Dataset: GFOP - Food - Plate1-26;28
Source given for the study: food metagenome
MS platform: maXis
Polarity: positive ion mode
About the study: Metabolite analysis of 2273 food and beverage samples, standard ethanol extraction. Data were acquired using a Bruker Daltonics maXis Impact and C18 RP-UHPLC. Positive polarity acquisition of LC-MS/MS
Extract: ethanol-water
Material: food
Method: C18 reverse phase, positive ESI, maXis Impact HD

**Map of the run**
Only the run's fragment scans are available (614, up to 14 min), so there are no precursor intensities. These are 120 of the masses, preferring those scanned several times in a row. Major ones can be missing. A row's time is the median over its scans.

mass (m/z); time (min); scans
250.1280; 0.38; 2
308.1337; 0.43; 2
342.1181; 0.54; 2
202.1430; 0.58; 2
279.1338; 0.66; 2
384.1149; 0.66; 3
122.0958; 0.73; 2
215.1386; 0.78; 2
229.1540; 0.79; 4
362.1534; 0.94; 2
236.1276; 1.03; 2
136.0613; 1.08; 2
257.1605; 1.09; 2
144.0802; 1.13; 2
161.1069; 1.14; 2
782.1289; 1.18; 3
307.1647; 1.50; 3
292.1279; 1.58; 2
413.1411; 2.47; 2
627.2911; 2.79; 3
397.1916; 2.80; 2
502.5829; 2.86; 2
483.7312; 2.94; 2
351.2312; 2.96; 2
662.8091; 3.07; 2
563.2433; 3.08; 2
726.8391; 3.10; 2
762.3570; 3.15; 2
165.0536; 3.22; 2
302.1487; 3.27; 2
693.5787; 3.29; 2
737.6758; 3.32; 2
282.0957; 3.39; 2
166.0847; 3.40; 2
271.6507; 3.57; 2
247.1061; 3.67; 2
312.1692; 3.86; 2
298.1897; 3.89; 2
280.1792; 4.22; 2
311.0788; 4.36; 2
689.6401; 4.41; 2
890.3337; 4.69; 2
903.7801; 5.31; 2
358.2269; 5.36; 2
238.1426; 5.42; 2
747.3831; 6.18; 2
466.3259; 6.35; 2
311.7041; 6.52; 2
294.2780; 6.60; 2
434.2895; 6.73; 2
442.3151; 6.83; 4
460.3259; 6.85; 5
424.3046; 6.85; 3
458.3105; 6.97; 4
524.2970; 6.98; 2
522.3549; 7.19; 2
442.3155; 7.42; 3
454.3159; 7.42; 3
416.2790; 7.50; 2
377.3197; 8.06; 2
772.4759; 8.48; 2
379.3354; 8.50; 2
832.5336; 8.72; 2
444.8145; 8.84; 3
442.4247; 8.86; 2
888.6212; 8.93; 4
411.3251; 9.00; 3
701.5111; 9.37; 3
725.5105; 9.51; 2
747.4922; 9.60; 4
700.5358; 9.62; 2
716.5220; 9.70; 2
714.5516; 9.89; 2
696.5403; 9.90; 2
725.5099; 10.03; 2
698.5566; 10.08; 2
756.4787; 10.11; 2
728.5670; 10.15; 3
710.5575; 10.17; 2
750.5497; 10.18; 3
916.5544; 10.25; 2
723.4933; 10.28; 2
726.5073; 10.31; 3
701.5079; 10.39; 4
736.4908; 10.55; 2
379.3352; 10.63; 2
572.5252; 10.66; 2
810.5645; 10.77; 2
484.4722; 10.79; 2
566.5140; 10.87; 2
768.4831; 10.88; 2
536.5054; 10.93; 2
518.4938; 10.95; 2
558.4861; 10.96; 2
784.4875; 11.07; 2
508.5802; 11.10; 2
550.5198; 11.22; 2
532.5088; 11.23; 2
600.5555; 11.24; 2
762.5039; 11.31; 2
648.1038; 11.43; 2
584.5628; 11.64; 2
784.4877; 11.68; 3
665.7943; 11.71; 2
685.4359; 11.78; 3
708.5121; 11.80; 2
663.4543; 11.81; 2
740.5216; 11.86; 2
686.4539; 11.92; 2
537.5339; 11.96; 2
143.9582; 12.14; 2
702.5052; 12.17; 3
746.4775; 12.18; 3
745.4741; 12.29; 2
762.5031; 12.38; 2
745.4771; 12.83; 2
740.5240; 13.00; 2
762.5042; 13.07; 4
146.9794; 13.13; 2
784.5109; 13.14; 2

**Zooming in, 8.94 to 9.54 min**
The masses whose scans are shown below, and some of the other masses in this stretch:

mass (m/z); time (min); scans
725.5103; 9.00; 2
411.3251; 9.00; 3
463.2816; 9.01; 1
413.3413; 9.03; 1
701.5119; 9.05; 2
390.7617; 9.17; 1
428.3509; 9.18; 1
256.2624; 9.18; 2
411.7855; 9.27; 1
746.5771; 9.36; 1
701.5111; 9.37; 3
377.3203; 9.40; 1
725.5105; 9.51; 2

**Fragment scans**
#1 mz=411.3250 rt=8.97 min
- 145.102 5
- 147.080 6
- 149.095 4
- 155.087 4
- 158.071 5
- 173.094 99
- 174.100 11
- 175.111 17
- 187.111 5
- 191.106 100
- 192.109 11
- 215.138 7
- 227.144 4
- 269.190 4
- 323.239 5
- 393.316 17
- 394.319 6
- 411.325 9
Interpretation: Likely formula C28H42O2 ([M+H]+, ion C28H43O2+). Estimated probability 0.97. Likely class: Steroids and steroid derivatives.
Ranked candidates: C=C(CCC(C)C1CCC2C3=C(CCC21C)C1(C)CCC(O)CC1=CC3=O)C(C)C as [M+H]+ (in silico) 0.18 | Ergosterol peroxide, CC(C)C(C)C=CC(C)C1CCC2C1(C)CCC1C23C=CC2(CC(O)CCC12C)OO3 as [M+H-H2O]+ 0.13 | none of these 0.69
Annotated peaks: 145.102 C11H13+ | 147.080 C10H11O+ | 149.095 C10H13O+ | 173.094 C12H13O+ | 175.111 C12H15O+ | 187.111 C13H15O+ | 191.106 C12H15O2+ | 269.190 C19H25O+ | 393.316 C28H41O+ | 411.325 C28H43O2+ precursor

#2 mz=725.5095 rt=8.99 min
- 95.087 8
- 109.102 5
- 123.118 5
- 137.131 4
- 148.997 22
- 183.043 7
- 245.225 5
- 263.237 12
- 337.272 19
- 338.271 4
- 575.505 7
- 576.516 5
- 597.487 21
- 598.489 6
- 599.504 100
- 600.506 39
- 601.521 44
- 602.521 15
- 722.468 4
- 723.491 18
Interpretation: Likely formula C41H73O8P ([M+H]+, ion C41H74O8P+). Estimated probability 0.94.
Annotated peaks: 95.087 C7H11+ | 109.102 C8H13+ | 137.131 C10H17+ | 183.043 C12H7O2+ | 245.225 C18H29+ | 263.237 C18H31O+ | 337.272 C21H37O3+ | 575.505 C37H67O4+ | 599.504 C39H67O4+ | 601.521 C39H69O4+

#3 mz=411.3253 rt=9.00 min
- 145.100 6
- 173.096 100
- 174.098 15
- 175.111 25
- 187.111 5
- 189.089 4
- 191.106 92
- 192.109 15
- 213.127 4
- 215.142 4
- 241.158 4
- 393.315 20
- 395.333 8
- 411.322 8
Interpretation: The ion is C28H43O2+. Estimated probability 1.00. Likely class: Steroids and steroid derivatives.
Annotated peaks: 145.100 C11H13+ | 173.096 C12H13O+ | 175.111 C12H15O+ | 187.111 C13H15O+ | 189.089 C12H13O2+ | 191.106 C12H15O2+ | 213.127 C15H17O+ | 215.142 C15H19O+ | 241.158 C17H21O+ | 393.315 C28H41O+ | 411.322 C28H43O2+ precursor

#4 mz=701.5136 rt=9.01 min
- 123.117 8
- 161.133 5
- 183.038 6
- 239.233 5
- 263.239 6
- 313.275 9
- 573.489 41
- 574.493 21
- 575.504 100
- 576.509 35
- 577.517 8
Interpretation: [M+H]+ of C39H73O8P; a weak lead is 1-palmitoyl-2-linoleoyl-glycero-3-phosphoethanol, CCCCCC=CCC=CCCCCCCCC(=O)OC(COC(=O)CCCCCCCCCCCCCCC)COP(=O)(O)OCC or something close to it. Estimated probability 0.54. Likely class: Glycerophospholipids.
Annotated peaks: 123.117 C9H15+ | 161.133 C12H17+ | 313.275 C19H37O3+ | 573.489 C37H65O4+ | 575.504 C37H67O4+ | 577.517 C37H69O4+

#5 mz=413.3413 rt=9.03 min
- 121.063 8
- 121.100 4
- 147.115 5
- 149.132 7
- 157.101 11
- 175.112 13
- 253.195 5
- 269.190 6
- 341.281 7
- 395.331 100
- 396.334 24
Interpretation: The ion is C28H45O2+. Estimated probability 1.00.
Annotated peaks: 121.063 C8H9O+ | 121.100 C9H13+ | 147.115 C11H15+ | 149.132 C11H17+ | 157.101 C12H13+ | 175.112 C12H15O+ | 253.195 C19H25+ | 269.190 C19H25O+ | 341.281 C24H37O+ | 395.331 C28H43O+

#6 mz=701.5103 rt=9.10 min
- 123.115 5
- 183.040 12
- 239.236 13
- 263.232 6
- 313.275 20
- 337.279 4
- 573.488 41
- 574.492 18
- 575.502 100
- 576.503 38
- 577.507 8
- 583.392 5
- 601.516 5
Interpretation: [M+H]+ of C39H73O8P; a weak lead is 1-palmitoyl-2-linoleoyl-glycero-3-phosphoethanol, CCCCCC=CCC=CCCCCCCCC(=O)OC(COC(=O)CCCCCCCCCCCCCCC)COP(=O)(O)OCC or something close to it. Estimated probability 0.55.
Annotated peaks: 183.040 C5H12O5P+ | 239.236 C16H31O+ | 313.275 C19H37O3+ | 573.488 C37H65O4+ | 575.502 C37H67O4+ | 601.516 C39H69O4+

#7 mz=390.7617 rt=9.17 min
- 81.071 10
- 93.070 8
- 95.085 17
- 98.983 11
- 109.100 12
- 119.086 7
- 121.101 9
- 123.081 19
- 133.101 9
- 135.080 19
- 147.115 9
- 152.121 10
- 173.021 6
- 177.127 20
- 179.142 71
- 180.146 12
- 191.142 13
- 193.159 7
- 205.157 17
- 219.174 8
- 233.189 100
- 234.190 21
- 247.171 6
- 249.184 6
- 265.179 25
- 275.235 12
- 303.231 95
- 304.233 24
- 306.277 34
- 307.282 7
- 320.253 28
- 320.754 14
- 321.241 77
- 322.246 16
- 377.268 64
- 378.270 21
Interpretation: Low-mass fragments fit 133.101 C10H13+, 123.081 C8H11O+, 121.101 C9H13+, 119.086 C9H11+, 95.085 C7H11+, 93.070 C7H9+, 81.071 C6H9+.

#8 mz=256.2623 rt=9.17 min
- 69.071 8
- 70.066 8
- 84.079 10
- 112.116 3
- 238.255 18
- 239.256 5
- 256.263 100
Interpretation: The ion is C16H34NO+. This scan alone may not settle the call.

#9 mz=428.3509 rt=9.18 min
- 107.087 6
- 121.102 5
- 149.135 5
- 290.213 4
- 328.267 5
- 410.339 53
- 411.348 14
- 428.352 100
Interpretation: Best ion formula, uncertain: C28H46NO2+. Estimated probability 0.73.
Ranked candidates for C28H45NO2 [M+H]+: CC1CCC2(C)C(C1)C(=O)CC1C3CCC4C(CN5CC(C)CCC5C4(C)O)C3CC12 0.16 | C=C1CCC(=CC=C2CCCC3(C)C(CCN4CCCC(O)(CC)C4)CCC23)CC1O 0.09 | CCCCCC1CC2C(NC)C3C=CC45C(O)CC6(C)CCCC(O)(C6)C4(C3)CC25C1 0.04 | none of these 0.71
Annotated peaks: 121.102 C9H13+ | 290.213 C18H28NO2+ | 410.339 C28H44NO+ | 428.352 C28H46NO2+ precursor

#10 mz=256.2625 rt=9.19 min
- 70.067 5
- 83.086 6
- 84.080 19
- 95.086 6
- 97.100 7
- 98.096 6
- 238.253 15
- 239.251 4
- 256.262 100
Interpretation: Likely formula C16H33NO ([M+H]+, ion C16H34NO+). Estimated probability 0.98.
Annotated peaks: 83.086 C6H11+ | 84.080 C5H10N+ | 95.086 C7H11+ | 97.100 C7H13+ | 98.096 C6H12N+ | 238.253 C16H32N+ | 256.262 C16H34NO+ precursor

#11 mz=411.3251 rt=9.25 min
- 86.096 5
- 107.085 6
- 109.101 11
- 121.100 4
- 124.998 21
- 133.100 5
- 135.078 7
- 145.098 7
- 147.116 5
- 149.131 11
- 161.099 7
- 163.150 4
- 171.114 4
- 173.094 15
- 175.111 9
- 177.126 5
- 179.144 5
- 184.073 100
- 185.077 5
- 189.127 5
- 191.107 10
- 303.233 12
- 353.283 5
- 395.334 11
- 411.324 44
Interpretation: Low-mass fragments fit 109.101 C8H13+, 107.085 C8H11+, 86.096 C5H12N+.

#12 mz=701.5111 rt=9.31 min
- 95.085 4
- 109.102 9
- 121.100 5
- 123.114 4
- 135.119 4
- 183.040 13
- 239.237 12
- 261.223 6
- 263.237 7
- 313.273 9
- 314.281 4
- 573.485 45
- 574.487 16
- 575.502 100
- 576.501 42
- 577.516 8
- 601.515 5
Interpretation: [M+H]+ of C39H73O8P; a weak lead is 1-palmitoyl-2-linoleoyl-glycero-3-phosphoethanol, CCCCCC=CCC=CCCCCCCCC(=O)OC(COC(=O)CCCCCCCCCCCCCCC)COP(=O)(O)OCC or something close to it. Estimated probability 0.55. Likely class: Glycerophospholipids.
Annotated peaks: 95.085 C7H11+ | 109.102 C8H13+ | 121.100 C9H13+ | 183.040 C5H12O5P+ | 239.237 C16H31O+ | 263.237 C18H31O+ | 313.273 C19H37O3+ | 573.485 C37H65O4+ | 575.502 C37H67O4+ | 577.516 C37H69O4+ | 601.515 C39H69O4+

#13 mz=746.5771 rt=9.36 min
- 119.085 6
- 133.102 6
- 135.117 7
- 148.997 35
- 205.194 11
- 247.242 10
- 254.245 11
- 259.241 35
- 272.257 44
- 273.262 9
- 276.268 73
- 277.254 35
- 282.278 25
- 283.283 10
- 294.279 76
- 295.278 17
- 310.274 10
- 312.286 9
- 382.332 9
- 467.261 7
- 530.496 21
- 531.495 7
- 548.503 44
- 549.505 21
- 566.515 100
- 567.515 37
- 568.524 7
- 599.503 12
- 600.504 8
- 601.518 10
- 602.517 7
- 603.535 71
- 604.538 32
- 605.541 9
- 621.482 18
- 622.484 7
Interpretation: Likely formula C41H79NO10 ([M+H]+, ion C41H80NO10+). Estimated probability 0.95. Likely class: Sphingolipids.
Annotated peaks: 119.085 C9H11+ | 133.102 C10H13+ | 135.117 C10H15+ | 205.194 C15H25+ | 247.242 C18H31+ | 254.245 C16H32NO+ | 259.241 C19H31+ | 272.257 C16H34NO2+ | 276.268 C19H34N+ | 277.254 C19H33O+ | 282.278 C18H36NO+ | 294.279 C19H36NO+ | 310.274 C19H36NO2+ | 312.286 C19H38NO2+ | 382.332 C23H44NO3+ | 531.495 C32H67O5+ | 548.503 C35H66NO3+ | 566.515 C35H68NO4+ | 567.515 C39H67O2+ | 568.524 C35H70NO4+ | 599.503 C39H67O4+ | 601.518 C39H69O4+ | 602.517 C38H68NO4+ | 603.535 C39H71O4+

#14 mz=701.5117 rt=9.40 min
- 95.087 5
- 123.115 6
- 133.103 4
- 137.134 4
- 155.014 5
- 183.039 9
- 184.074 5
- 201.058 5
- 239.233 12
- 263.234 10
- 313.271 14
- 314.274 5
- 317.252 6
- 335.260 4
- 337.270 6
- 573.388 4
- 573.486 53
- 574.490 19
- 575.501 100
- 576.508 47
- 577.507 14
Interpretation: [M+H]+ of C39H73O8P; a weak lead is 1-palmitoyl-2-linoleoyl-glycero-3-phosphoethanol, CCCCCC=CCC=CCCCCCCCC(=O)OC(COC(=O)CCCCCCCCCCCCCCC)COP(=O)(O)OCC or something close to it. Estimated probability 0.55.
Annotated peaks: 263.234 C18H31O+ | 313.271 C19H37O3+ | 335.260 C21H35O3+ | 337.270 C21H37O3+ | 573.388 C31H58O7P+ | 573.486 C37H65O4+ | 575.501 C37H67O4+

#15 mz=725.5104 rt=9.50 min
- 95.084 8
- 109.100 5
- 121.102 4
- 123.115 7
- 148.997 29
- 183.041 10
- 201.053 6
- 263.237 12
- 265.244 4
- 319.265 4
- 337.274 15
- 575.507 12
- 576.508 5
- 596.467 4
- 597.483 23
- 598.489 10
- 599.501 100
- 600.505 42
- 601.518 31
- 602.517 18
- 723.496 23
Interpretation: Likely formula C41H73O8P ([M+H]+, ion C41H74O8P+). Estimated probability 0.95.
Annotated peaks: 95.084 C7H11+ | 109.100 C8H13+ | 121.102 C9H13+ | 123.115 C9H15+ | 183.041 C5H12O5P+ | 263.237 C18H31O+ | 337.274 C21H37O3+ | 599.501 C39H67O4+ | 601.518 C39H69O4+

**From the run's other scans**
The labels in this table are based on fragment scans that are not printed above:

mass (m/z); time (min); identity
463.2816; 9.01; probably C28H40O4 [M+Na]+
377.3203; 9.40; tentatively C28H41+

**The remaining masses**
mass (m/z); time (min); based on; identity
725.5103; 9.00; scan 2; probably C41H73O8P [M+H]+
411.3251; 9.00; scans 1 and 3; probably C28H42O2 [M+H]+
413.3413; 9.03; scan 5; C28H45O2+
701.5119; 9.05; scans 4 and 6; tentatively 1-palmitoyl-2-linoleoyl-glycero-3-phosphoethanol or an isomer, C39H73O8P [M+H]+
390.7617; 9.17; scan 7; unlabelled
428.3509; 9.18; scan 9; tentatively C28H46NO2+
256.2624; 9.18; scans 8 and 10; probably C16H33NO [M+H]+
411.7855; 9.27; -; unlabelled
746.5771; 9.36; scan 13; probably C41H79NO10 [M+H]+
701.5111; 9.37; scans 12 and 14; tentatively 1-palmitoyl-2-linoleoyl-glycero-3-phosphoethanol or an isomer, C39H73O8P [M+H]+
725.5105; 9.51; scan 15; probably C41H73O8P [M+H]+